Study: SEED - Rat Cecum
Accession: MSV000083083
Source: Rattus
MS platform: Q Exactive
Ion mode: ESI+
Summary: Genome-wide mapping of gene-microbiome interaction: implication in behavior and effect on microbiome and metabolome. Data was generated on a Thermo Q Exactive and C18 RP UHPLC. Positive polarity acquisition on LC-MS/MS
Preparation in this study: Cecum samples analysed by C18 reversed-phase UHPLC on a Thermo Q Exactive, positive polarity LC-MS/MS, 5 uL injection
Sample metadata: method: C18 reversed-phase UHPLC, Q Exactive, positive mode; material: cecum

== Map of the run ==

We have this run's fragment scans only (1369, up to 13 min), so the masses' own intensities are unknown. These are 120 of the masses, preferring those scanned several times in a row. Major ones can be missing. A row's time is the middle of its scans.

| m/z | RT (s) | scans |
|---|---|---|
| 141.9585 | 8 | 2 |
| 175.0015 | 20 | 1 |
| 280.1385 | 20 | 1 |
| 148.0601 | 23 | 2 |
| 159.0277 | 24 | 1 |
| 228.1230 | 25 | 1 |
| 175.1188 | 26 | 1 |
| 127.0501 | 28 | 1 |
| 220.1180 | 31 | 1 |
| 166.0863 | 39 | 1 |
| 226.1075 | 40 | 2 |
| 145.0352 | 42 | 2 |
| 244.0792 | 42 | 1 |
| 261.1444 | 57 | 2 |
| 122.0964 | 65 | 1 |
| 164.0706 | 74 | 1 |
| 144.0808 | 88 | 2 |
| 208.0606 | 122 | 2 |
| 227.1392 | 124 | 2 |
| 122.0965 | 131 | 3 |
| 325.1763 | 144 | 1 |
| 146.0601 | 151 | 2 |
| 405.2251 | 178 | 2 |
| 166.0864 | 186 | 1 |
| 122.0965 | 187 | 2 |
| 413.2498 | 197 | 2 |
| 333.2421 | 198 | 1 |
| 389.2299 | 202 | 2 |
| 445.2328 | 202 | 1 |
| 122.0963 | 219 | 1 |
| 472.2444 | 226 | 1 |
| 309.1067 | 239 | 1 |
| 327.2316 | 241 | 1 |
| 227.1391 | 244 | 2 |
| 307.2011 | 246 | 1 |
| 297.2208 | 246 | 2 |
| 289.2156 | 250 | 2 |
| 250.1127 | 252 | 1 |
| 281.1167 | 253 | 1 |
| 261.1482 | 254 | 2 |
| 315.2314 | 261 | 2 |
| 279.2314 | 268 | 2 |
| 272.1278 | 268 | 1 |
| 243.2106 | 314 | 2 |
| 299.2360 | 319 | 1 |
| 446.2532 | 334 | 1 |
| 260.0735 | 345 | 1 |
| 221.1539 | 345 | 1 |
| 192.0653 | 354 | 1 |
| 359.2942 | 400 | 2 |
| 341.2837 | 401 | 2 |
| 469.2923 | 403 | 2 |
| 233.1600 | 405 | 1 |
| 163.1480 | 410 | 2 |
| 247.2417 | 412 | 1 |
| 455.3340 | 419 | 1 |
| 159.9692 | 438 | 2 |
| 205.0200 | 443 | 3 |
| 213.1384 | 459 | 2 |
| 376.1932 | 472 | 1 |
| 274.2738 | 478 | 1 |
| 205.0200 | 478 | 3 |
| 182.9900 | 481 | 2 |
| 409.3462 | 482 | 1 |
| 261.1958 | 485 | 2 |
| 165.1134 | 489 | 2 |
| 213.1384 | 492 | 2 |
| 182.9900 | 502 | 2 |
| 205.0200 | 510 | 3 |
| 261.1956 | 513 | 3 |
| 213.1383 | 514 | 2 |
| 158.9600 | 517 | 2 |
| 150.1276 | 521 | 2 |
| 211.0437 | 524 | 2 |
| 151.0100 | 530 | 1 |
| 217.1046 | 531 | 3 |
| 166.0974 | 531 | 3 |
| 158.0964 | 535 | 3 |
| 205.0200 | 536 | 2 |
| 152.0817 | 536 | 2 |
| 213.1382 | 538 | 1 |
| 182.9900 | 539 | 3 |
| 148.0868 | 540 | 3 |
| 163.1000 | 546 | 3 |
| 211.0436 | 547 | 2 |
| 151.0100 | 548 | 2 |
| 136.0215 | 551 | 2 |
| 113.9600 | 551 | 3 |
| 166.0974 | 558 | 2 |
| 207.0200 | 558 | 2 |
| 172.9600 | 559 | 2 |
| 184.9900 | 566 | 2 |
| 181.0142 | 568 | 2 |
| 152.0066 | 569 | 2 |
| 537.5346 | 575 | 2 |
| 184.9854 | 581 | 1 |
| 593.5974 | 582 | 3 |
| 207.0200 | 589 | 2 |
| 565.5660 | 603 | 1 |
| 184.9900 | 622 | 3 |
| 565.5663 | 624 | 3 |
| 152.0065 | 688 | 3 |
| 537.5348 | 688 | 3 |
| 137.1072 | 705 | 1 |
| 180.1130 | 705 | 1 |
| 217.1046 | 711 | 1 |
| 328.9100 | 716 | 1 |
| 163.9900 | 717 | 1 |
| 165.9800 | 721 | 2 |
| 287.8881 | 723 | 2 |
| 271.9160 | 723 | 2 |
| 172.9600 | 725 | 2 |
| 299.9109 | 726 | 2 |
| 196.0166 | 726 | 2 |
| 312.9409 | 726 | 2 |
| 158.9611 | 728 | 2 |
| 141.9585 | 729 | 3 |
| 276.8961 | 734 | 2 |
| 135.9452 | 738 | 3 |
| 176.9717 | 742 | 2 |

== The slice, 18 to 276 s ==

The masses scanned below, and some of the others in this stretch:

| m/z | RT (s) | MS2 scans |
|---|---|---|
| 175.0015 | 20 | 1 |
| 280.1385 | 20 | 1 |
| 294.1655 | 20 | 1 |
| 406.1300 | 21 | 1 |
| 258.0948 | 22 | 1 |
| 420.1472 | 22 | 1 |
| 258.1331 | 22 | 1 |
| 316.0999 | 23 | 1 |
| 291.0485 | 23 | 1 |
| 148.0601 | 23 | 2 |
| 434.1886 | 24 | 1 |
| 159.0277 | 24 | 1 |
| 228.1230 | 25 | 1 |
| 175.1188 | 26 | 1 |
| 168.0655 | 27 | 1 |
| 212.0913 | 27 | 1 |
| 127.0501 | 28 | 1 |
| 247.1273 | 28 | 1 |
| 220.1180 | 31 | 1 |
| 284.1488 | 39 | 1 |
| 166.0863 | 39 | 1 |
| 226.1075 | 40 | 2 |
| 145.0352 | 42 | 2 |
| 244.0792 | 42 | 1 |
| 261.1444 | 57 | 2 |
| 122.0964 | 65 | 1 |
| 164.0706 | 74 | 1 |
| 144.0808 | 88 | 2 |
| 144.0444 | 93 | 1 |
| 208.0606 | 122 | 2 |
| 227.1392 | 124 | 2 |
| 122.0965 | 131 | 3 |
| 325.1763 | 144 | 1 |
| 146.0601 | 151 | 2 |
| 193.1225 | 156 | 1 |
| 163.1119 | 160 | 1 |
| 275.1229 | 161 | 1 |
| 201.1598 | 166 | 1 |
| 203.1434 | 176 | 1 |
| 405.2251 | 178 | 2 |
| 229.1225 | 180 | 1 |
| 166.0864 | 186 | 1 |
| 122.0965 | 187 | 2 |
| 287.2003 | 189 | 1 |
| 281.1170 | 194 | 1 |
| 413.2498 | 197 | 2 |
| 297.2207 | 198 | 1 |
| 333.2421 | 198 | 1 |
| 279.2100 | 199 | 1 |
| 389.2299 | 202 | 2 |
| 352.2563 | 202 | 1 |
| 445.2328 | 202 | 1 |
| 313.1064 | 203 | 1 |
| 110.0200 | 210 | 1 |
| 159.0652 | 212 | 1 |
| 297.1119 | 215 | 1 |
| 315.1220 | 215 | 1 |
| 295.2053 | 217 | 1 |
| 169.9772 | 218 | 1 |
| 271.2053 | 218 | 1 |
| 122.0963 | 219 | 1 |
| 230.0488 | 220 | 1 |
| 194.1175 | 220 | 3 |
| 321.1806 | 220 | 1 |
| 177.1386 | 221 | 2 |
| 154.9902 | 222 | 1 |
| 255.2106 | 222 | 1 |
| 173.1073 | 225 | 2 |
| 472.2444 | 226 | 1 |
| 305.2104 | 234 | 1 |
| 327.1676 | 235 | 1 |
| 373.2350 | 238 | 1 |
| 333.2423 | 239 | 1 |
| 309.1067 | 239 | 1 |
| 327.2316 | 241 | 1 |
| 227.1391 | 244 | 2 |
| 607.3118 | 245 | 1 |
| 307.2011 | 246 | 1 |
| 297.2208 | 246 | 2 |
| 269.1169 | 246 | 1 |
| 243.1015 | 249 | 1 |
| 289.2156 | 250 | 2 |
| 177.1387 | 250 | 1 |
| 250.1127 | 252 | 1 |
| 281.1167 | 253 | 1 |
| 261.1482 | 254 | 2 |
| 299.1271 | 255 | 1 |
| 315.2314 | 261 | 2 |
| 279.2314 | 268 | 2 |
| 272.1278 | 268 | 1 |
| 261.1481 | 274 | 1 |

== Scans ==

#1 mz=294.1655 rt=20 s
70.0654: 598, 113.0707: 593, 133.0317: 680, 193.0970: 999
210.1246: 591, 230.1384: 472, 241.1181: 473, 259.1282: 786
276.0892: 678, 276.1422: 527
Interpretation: Precursor loses H2O + NH3 to 259.1282. Small ions: 113.0707 C5H9N2O+, 70.0654 C4H8N+.

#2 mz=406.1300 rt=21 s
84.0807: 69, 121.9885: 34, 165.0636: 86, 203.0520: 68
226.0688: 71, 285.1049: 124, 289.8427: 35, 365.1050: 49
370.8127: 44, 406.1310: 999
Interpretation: Best ion formula, uncertain: C14H25NNaO11+. A better scan would help confirm this. (p = 0.71).
Annotated peaks: 84.0807 C5H10N+; 203.0520 C6H12NaO6+; 226.0688 C8H13NNaO5+; 365.1050 C12H22NaO11+ loss of C2H3N; 406.1310 precursor
Chance of each structure for C14H25NO11 [M+Na]+: 0.11 Glycan Lacto-N-biose, CC(=O)NC1C(O)OC(CO)C(O)C1OC1OC(CO)C(O)C(O)C1O; 0.05 CC(=O)NC1C(CO)OC(O)C(O)C1OC1OC(CO)C(O)C(O)C1O; 0.04 CC(=O)NC1C(O)OC(CO)C(O)C1OC1(CO)OC(CO)C(O)C1O; 0.03 GlcNAcbeta1-3Galbeta, CC(=O)NC1C(OC2C(O)C(O)OC(CO)C2O)OC(CO)C(O)C1O; 0.03 Gal.beta.1-4GlcNAc, CC(=O)NC1C(O)OC(CO)C(OC2OC(CO)C(O)C(O)C2O)C1O; 0.74 other

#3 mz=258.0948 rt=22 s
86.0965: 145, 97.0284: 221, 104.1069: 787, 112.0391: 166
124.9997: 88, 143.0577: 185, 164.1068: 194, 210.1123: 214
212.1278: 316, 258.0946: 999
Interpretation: [M+Na]+ of C9H17NO6; probably Methyl 2-acetamido-2-deoxy-glucopyranoside, COC1OC(CO)C(O)C(O)C1NC(C)=O or a near isomer. (p = 0.77). Likely class: Organooxygen compounds. This ion alone may not settle the call.
Annotated peaks: 86.0965 C5H12N+; 97.0284 C5H5O2+; 104.1069 C5H14NO+; 112.0391 C5H6NO2+; 258.0946 precursor

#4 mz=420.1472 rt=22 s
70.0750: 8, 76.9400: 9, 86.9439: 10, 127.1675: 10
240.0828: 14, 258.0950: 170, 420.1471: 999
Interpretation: Best ion formula, uncertain: C15H27NNaO11+. (p = 0.65).
Annotated peaks: 258.0950 C9H17NNaO6+; 420.1471 precursor
Chance of each structure for C15H27NO11 [M+Na]+: 0.17 beta-Galp-(1->4)-GlcpNAc-OMe, COC1OC(CO)C(OC2OC(CO)C(O)C(O)C2O)C(O)C1NC(C)=O; 0.08 COC1OC(CO)C(O)C(OC2OC(CO)C(O)C(O)C2O)C1NC(C)=O; 0.05 CNC(=O)CC1OC(CO)C(OC2OC(CO)C(O)C(O)C2O)C(O)C1O; 0.05 CCC(=O)NC1OC(CO)C(OC2OC(CO)C(O)C(O)C2O)C(O)C1O; 0.65 other

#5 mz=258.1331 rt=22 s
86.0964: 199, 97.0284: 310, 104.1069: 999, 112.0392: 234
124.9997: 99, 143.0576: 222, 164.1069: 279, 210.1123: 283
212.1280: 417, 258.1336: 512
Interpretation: Composition C12H20NO5+; not identified further. (p = 0.95). Likely class: Carboxylic acids and derivatives. A better scan would help confirm this.
Annotated peaks: 86.0964 C5H12N+; 97.0284 C5H5O2+; 104.1069 C5H14NO+; 112.0392 C5H6NO2+; 164.1069 C10H14NO+ loss of C2H6O4; 210.1123 C11H16NO3+ loss of CH4O2; 212.1280 C11H18NO3+ loss of CH2O2; 258.1336 precursor

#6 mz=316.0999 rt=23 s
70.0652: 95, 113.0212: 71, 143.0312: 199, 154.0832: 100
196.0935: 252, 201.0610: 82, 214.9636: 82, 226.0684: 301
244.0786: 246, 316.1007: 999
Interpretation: [M+Na]+ of C11H19NO8; best candidate, uncertain: N-Acetylmuramic Acid, CC(=O)NC1C(O)OC(CO)C(O)C1OC(C)C(=O)O. (p = 0.63). Likely class: Organooxygen compounds.
Annotated peaks: 70.0652 C4H8N+; 113.0212 C3H6NaO3+; 143.0312 C4H8NaO4+; 154.0832 C6H13NNaO2+; 196.0935 C8H15NNaO3+; 201.0610 C5H13O8+; 226.0684 C8H13NNaO5+ loss of C3H6O3; 244.0786 C8H15NNaO6+ loss of C3H4O2; 316.1007 precursor
Chance of each structure for C11H19NO8 [M+Na]+: 0.71 N-Acetylmuramic Acid, CC(=O)NC1C(O)OC(CO)C(O)C1OC(C)C(=O)O; 0.29 other

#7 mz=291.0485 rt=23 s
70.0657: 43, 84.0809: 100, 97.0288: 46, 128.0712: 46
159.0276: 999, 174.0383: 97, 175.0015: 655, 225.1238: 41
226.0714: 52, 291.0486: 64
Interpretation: [M+K]+ of C10H12N4O4; best candidate, uncertain: Deoxyinosine, O=c1[nH]cnc2c1ncn2C1CC(O)C(CO)O1. (p = 0.61).
Annotated peaks: 70.0657 C4H8N+; 84.0809 C5H10N+; 97.0288 C5H5O2+; 128.0712 C6H10NO2+; 291.0486 precursor
Chance of each structure for C10H12N4O4 [M+K]+: 0.61 Deoxyinosine, O=c1[nH]cnc2c1ncn2C1CC(O)C(CO)O1; 0.39 other

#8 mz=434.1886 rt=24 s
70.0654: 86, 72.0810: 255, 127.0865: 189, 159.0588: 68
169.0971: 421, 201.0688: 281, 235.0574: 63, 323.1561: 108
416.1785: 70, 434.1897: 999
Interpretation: Ion C17H32N5O4S2+, likely [M+H]+ of C17H31N5O4S2; structure open. (p = 0.86). Likely class: Carboxylic acids and derivatives.
Annotated peaks: 70.0654 C4H8N+; 72.0810 C4H10N+; 127.0865 C6H11N2O+; 159.0588 C6H11N2OS+; 169.0971 C8H13N2O2+; 323.1561 C12H27N4O2S2+; 416.1785 C17H30N5O3S2+ loss of H2O; 434.1897 precursor

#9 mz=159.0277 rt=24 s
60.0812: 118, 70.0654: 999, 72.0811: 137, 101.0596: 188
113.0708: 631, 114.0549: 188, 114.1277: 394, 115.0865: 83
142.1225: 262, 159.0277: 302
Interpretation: Composition C5H4N4NaO+; not identified further. May be an in-source fragment. Some main peaks are unassigned, so the spectrum may be mixed.

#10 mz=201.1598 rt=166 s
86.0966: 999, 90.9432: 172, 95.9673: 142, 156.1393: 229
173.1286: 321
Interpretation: Ion C10H21N2O2+, likely [M+H]+ of C10H20N2O2; structure open. (p = 0.87). Likely class: Carboxylic acids and derivatives.
Annotated peaks: 86.0966 C5H12N+; 173.1286 C8H17N2O2+ loss of C2H4

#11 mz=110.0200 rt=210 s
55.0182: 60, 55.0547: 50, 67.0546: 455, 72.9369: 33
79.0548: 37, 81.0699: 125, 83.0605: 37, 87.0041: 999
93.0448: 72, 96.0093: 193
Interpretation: Reads as inorganic or metal-containing ion. A better scan would help confirm this. (p = 0.90)

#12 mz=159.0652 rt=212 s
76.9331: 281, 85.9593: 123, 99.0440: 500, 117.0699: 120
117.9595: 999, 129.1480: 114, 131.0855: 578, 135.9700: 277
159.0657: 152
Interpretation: Best ion formula, uncertain: C7H11O4+. A better scan would help confirm this.

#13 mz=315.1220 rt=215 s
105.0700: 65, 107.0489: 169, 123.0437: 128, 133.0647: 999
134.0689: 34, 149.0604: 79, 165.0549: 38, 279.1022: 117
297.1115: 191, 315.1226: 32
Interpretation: Ion C18H19O5+, likely [M+H]+ of C18H18O5; structure open. (p = 0.99). Likely class: Furanoid lignans.
Annotated peaks: 105.0700 C8H9+; 107.0489 C7H7O+; 123.0437 C7H7O2+; 133.0647 C9H9O+; 149.0604 C9H9O2+; 279.1022 C18H15O3+ loss of 2 H2O; 297.1115 C18H17O4+ loss of H2O; 315.1226 precursor
Chance of each structure for C18H18O5 [M+H]+: 0.26 5-Hydroxyenterolactone, O=C1OCC(Cc2cccc(O)c2)C1Cc1cc(O)cc(O)c1; 0.10 4'-Hydroxyenterolactone, O=C1OCC(Cc2ccc(O)c(O)c2)C1Cc1cccc(O)c1; 0.08 4-Hydroxyenterolactone, O=C1OCC(Cc2cccc(O)c2)C1Cc1ccc(O)c(O)c1; 0.04 6'-Hydroxyenterolactone, O=C1OCC(Cc2cc(O)ccc2O)C1Cc1cccc(O)c1; 0.04 6-Hydroxyenterolactone, O=C1OCC(Cc2cccc(O)c2)C1Cc1cc(O)ccc1O; 0.48 other

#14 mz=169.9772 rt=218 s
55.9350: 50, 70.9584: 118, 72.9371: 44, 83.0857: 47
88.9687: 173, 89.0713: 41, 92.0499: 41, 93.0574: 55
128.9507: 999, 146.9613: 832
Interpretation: Reads as inorganic or metal-containing ion. (p = 0.80)

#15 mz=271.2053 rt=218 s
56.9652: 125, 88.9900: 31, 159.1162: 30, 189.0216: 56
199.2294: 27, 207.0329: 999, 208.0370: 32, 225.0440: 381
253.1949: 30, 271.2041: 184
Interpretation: Reads as siloxane background ion. (p = 0.95)

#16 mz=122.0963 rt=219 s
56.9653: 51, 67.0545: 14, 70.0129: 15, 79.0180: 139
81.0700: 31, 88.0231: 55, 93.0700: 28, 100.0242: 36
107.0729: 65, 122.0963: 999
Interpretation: Ion C8H12N+, likely [M+H]+ of C8H11N; structure open.

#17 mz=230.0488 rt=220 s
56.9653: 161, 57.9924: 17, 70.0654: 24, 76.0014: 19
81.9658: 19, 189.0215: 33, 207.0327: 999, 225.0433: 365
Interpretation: Reads as siloxane background ion. (p = 0.95)

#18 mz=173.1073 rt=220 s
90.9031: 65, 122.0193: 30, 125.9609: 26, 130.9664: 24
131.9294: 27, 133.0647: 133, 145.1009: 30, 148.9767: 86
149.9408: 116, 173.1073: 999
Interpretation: Reads as inorganic or metal-containing ion. A better scan would help confirm this. (p = 0.78)

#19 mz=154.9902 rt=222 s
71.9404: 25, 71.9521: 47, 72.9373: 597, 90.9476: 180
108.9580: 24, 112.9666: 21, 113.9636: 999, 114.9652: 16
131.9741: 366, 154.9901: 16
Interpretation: Reads as inorganic or metal-containing ion. (p = 0.80)

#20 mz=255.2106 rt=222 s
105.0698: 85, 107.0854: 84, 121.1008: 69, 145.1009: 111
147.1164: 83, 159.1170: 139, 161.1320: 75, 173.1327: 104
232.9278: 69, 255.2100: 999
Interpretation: Small ions: 173.1327 C13H17+, 161.1320 C12H17+, 159.1170 C12H15+, 147.1164 C11H15+, 145.1009 C11H13+, 121.1008 C9H13+, 107.0854 C8H11+, 105.0698 C8H9+.

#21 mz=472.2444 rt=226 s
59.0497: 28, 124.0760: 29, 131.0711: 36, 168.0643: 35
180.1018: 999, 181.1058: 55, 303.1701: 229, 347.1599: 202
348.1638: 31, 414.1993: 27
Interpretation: Tentative formulas, best first: C25H34N3O6+, score 0.24.

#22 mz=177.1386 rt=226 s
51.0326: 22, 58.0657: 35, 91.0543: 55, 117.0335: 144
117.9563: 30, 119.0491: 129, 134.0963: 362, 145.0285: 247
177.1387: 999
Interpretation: Composition C11H17N2+; not identified further.

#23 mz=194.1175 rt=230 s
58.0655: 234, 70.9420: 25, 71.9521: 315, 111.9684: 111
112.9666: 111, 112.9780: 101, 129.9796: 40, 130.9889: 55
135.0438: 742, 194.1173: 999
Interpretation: Ion C11H16NO2+, likely [M]+ of C11H16NO2; structure open. (p = 0.81).
Annotated peaks: 58.0655 C3H8N+; 135.0438 C8H7O2+ loss of C3H9N; 194.1173 precursor
Chance of each structure for C11H16NO2 [M]+: 0.48 (4-carboxyphenyl)methyl-trimethylazanium, C[N+](C)(C)Cc1ccc(C(=O)O)cc1; 0.03 (3-carboxyphenyl)methyl-trimethylazanium, C[N+](C)(C)Cc1cccc(C(=O)O)c1; 0.49 other

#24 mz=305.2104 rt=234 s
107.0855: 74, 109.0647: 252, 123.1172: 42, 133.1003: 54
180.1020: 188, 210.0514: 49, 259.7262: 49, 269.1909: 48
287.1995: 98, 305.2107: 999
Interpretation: Ion C19H29O3+, likely [M+H]+ of C19H28O3; structure open. A better scan would help confirm this. (p = 0.81).
Annotated peaks: 107.0855 C8H11+; 109.0647 C7H9O+; 123.1172 C9H15+; 133.1003 C10H13+; 287.1995 C19H27O2+ loss of H2O; 305.2107 precursor
Chance of each structure for C19H28O3 [M+H]+: 0.26 14 alpha-hydroxytestosterone, CC12CCC(=O)C=C1CCC1C2CCC2(C)C(O)CCC12O; 0.07 16beta,17beta-Dihydroxy-16-methylestr-4-en-3-one, CC1(O)CC2C3CCC4=CC(=O)CCC4C3CCC2(C)C1O; 0.67 other

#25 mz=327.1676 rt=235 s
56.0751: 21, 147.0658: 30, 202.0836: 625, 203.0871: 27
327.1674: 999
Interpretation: Ion C17H24N2NaO3+, likely [M+Na]+ of C17H24N2O3; structure open. A better scan would help confirm this. (p = 0.75).
Annotated peaks: 202.0836 C10H13NNaO2+; 327.1674 precursor

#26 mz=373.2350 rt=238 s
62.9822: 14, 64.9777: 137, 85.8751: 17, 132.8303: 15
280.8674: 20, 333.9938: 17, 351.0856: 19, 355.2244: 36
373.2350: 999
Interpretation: Composition C21H34NaO4+; not identified further. A better scan would help confirm this.

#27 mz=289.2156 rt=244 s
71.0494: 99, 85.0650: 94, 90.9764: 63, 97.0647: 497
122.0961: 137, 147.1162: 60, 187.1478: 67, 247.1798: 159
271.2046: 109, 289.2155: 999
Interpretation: Ion C19H29O2+, likely [M+H]+ of C19H28O2; structure open. (p = 0.92).
Annotated peaks: 71.0494 C4H7O+; 85.0650 C5H9O+; 97.0647 C6H9O+; 147.1162 C11H15+; 187.1478 C14H19+; 271.2046 C19H27O+ loss of H2O; 289.2155 precursor
Chance of each structure for C19H28O2 [M+H]+: 0.09 CC(=O)C1(C)CCC2C(CCC3=CC(=O)CCC32C)C1C; 0.05 CC12CCC3C(CCC4CCC(=O)CC43C)C1CCC2=O; 0.04 17beta-hydroxy-5-androsten-3-one, CC12CCC(=O)CC1=CCC1C2CCC2(C)C(O)CCC12; 0.82 other

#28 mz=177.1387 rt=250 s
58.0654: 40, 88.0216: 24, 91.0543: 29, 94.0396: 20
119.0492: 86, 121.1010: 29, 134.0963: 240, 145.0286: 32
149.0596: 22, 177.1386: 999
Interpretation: Composition C11H17N2+; not identified further. (p = 1.00).
Annotated peaks: 58.0654 C3H8N+; 91.0543 C7H7+ loss of C4H10N2; 121.1010 C9H13+ loss of C2H4N2; 134.0963 C9H12N+ loss of C2H5N; 177.1386 precursor
Chance of each structure for C11H16N2 [M+H]+: 0.15 1-methyl-3-phenylpiperazine, CN1CCNC(c2ccccc2)C1; 0.10 1-(3-Methylphenyl)piperazine, Cc1cccc(N2CCNCC2)c1; 0.03 1-(4-methylphenyl)piperazine, Cc1ccc(N2CCNCC2)cc1; 0.72 other

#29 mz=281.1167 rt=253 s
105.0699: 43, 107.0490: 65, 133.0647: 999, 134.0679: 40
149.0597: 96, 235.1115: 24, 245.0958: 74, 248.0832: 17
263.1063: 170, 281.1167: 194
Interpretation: Composition C18H17O3+; not identified further. (p = 0.98). Likely class: Furanoid lignans.
Annotated peaks: 105.0699 C8H9+; 107.0490 C7H7O+; 133.0647 C9H9O+; 149.0597 C9H9O2+; 245.0958 C18H13O+ loss of 2 H2O; 263.1063 C18H15O2+ loss of H2O; 281.1167 precursor

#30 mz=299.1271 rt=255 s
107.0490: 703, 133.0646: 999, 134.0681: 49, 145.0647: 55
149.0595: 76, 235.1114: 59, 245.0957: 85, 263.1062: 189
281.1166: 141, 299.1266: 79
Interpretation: Enterolactone, C18H18O4, [M+H]+, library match (level 2). SMILES C1(Cc2cccc(O)c2)COC(=O)C1Cc1cccc(O)c1. (Furanoid lignans).
Annotated peaks: 107.0490 C7H7O+ (piece *Cc1cccc(O)c1); 133.0646 C9H9O+; 145.0647 C10H9O+; 149.0595 C9H9O2+; 235.1114 C17H15O+ loss of CH2O2 + H2O; 245.0957 C18H13O+ loss of 3 H2O; 263.1062 C18H15O2+ loss of 2 H2O; 281.1166 C18H17O3+ loss of H2O; 299.1266 precursor

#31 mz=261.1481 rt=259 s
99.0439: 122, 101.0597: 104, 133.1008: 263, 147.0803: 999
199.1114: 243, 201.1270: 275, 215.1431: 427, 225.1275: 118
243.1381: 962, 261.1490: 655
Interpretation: Composition C16H21O3+; not identified further. (p = 1.00).
Annotated peaks: 99.0439 C5H7O2+; 101.0597 C5H9O2+; 133.1008 C10H13+; 147.0803 C10H11O+; 199.1114 C14H15O+ loss of C2H6O2; 201.1270 C14H17O+ loss of C2H4O2; 215.1431 C15H19O+ loss of CH2O2; 225.1275 C16H17O+ loss of 2 H2O; 243.1381 C16H19O2+ loss of H2O; 261.1490 precursor

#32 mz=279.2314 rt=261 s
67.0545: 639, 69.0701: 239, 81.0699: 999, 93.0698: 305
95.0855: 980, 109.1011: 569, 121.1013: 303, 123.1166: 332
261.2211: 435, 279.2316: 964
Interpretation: Composition C18H31O2+; not identified further. (p = 1.00). Likely class: Fatty Acyls.
Annotated peaks: 67.0545 C5H7+; 69.0701 C5H9+; 81.0699 C6H9+; 93.0698 C7H9+; 95.0855 C7H11+; 109.1011 C8H13+; 121.1013 C9H13+; 123.1166 C9H15+; 261.2211 C18H29O+ loss of H2O; 279.2316 precursor

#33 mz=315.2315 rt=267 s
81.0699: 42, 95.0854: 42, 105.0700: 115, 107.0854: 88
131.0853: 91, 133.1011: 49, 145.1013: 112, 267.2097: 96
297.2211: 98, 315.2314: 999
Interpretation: Composition C21H31O2+; not identified further. (p = 1.00).
Annotated peaks: 81.0699 C6H9+; 95.0854 C7H11+; 105.0700 C8H9+; 107.0854 C8H11+; 131.0853 C10H11+; 133.1011 C10H13+; 145.1013 C11H13+; 267.2097 C20H27+ loss of CH4O2; 297.2211 C21H29O+ loss of H2O; 315.2314 precursor

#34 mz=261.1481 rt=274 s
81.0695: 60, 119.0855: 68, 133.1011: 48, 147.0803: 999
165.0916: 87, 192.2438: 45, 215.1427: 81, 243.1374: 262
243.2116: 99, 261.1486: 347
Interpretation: Composition C16H21O3+; not identified further. (p = 0.97).
Annotated peaks: 81.0695 C6H9+; 119.0855 C9H11+; 133.1011 C10H13+; 147.0803 C10H11O+; 165.0916 C10H13O2+ loss of C6H8O; 215.1427 C15H19O+ loss of CH2O2; 243.1374 C16H19O2+ loss of H2O; 261.1486 precursor

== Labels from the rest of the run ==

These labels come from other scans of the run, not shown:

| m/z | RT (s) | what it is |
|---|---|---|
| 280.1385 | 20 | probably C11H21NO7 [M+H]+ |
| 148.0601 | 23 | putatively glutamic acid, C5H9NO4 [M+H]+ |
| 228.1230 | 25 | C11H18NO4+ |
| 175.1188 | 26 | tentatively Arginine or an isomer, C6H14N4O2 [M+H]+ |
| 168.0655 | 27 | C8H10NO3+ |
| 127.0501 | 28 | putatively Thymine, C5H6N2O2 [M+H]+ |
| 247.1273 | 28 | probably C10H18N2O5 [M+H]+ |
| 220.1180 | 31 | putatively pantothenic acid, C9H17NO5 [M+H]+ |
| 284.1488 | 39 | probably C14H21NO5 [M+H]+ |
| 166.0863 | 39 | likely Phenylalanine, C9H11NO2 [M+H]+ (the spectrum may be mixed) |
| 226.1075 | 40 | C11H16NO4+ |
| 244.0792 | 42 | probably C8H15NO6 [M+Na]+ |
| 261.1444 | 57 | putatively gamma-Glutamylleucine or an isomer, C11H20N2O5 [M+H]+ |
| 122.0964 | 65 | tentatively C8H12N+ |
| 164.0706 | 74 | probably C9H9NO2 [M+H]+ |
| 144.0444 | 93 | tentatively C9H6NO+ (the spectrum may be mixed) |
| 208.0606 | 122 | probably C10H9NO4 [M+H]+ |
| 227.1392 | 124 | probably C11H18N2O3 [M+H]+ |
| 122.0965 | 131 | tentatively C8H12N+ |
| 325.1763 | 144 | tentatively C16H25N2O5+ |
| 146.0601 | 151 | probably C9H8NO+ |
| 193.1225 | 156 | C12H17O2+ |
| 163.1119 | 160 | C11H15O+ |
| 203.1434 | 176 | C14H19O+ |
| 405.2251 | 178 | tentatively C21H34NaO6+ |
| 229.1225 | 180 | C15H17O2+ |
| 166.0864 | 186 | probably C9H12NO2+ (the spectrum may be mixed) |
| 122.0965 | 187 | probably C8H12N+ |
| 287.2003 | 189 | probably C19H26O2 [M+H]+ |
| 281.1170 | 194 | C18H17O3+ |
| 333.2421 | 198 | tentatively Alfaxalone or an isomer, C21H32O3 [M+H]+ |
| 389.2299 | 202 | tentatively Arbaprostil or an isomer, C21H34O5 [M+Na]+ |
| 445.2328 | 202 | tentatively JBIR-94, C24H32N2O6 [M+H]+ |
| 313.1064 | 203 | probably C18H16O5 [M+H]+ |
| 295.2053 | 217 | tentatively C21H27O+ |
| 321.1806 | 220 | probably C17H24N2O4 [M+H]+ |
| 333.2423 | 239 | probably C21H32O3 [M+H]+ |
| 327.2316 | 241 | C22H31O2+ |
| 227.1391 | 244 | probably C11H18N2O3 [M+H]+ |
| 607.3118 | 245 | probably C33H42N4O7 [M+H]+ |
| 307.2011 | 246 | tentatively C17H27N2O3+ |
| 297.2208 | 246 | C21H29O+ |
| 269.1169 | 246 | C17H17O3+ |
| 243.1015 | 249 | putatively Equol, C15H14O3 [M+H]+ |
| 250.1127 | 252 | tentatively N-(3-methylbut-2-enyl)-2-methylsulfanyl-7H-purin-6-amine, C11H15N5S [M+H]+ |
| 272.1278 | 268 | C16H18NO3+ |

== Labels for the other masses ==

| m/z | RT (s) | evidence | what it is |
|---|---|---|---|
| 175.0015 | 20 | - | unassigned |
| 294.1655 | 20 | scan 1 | unassigned |
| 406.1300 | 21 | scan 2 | tentatively C14H25NNaO11+ |
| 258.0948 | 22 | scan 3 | likely Methyl 2-acetamido-2-deoxy-glucopyranoside or an isomer, C9H17NO6 [M+Na]+ |
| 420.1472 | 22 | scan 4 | tentatively C15H27NNaO11+ |
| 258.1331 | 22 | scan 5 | probably C12H20NO5+ |
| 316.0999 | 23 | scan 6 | tentatively N-Acetylmuramic Acid, C11H19NO8 [M+Na]+ |
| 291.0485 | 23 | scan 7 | tentatively Deoxyinosine, C10H12N4O4 [M+K]+ |
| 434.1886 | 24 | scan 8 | probably C17H31N5O4S2 [M+H]+ |
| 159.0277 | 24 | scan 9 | probably C5H4N4NaO+ (the spectrum may be mixed) |
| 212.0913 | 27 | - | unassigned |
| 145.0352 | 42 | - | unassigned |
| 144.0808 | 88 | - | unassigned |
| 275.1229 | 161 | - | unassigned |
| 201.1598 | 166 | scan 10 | probably C10H20N2O2 [M+H]+ |
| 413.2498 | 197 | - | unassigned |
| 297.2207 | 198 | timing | probably [M+H-2H2O]+ of the molecule that gives 333.2421 (tentatively Alfaxalone or an isomer) |
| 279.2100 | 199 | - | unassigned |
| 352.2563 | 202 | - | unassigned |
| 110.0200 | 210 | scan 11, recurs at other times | probably an inorganic or metal-containing ion (perhaps background, or a peak's tail) |
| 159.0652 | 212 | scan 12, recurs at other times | tentatively C7H11O4+ (perhaps background, or a peak's tail) |
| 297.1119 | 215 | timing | probably [M+H-H2O]+ of the molecule that gives 315.1220 (C18H18O5) |
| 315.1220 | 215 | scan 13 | probably C18H18O5 [M+H]+ |
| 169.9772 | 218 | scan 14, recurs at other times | probably an inorganic or metal-containing ion (perhaps background, or a peak's tail) |
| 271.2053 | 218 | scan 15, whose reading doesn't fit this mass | unassigned |
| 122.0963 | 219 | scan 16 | probably C8H11N [M+H]+ |
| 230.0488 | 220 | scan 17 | probably a siloxane background ion |
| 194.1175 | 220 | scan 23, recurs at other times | probably C11H16NO2 [M]+ (perhaps background, or a peak's tail) |
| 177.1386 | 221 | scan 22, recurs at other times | probably C11H17N2+ (perhaps background, or a peak's tail) |
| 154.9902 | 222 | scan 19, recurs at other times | probably an inorganic or metal-containing ion (perhaps background, or a peak's tail) |
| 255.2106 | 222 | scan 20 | unassigned |
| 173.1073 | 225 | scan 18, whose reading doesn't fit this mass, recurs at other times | unassigned (perhaps background, or a peak's tail) |
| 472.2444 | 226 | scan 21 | unassigned |
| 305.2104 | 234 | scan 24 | probably C19H28O3 [M+H]+ |
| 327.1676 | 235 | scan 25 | probably C17H24N2O3 [M+Na]+ |
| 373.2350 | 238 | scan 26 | probably C21H34NaO4+ |
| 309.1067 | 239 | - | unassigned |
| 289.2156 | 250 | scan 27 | probably C19H28O2 [M+H]+ |
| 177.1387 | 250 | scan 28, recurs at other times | C11H17N2+ (perhaps background, or a peak's tail) |
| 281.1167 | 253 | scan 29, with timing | probably [M+H-H2O]+ of the molecule that gives 299.1271 (putatively Enterolactone) |
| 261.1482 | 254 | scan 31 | C16H21O3+ |
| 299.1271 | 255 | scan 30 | putatively Enterolactone, C18H18O4 [M+H]+ |
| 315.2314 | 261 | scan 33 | C21H31O2+ |
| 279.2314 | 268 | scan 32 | C18H31O2+ |
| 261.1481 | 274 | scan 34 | C16H21O3+ |

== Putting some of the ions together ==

- At 198 s, 2 masses probably come from one molecule, tentatively Alfaxalone or an isomer (C21H32O3): 333.2421 [M+H]+ and 297.2207 [M+H-2H2O]+.
- At 215 s, 2 masses probably come from one molecule, C18H18O5: 315.1220 [M+H]+ and 297.1119 [M+H-H2O]+.
- At 255 s, 2 masses probably come from one molecule, putatively Enterolactone (C18H18O4): 299.1271 [M+H]+ and 281.1167 [M+H-H2O]+.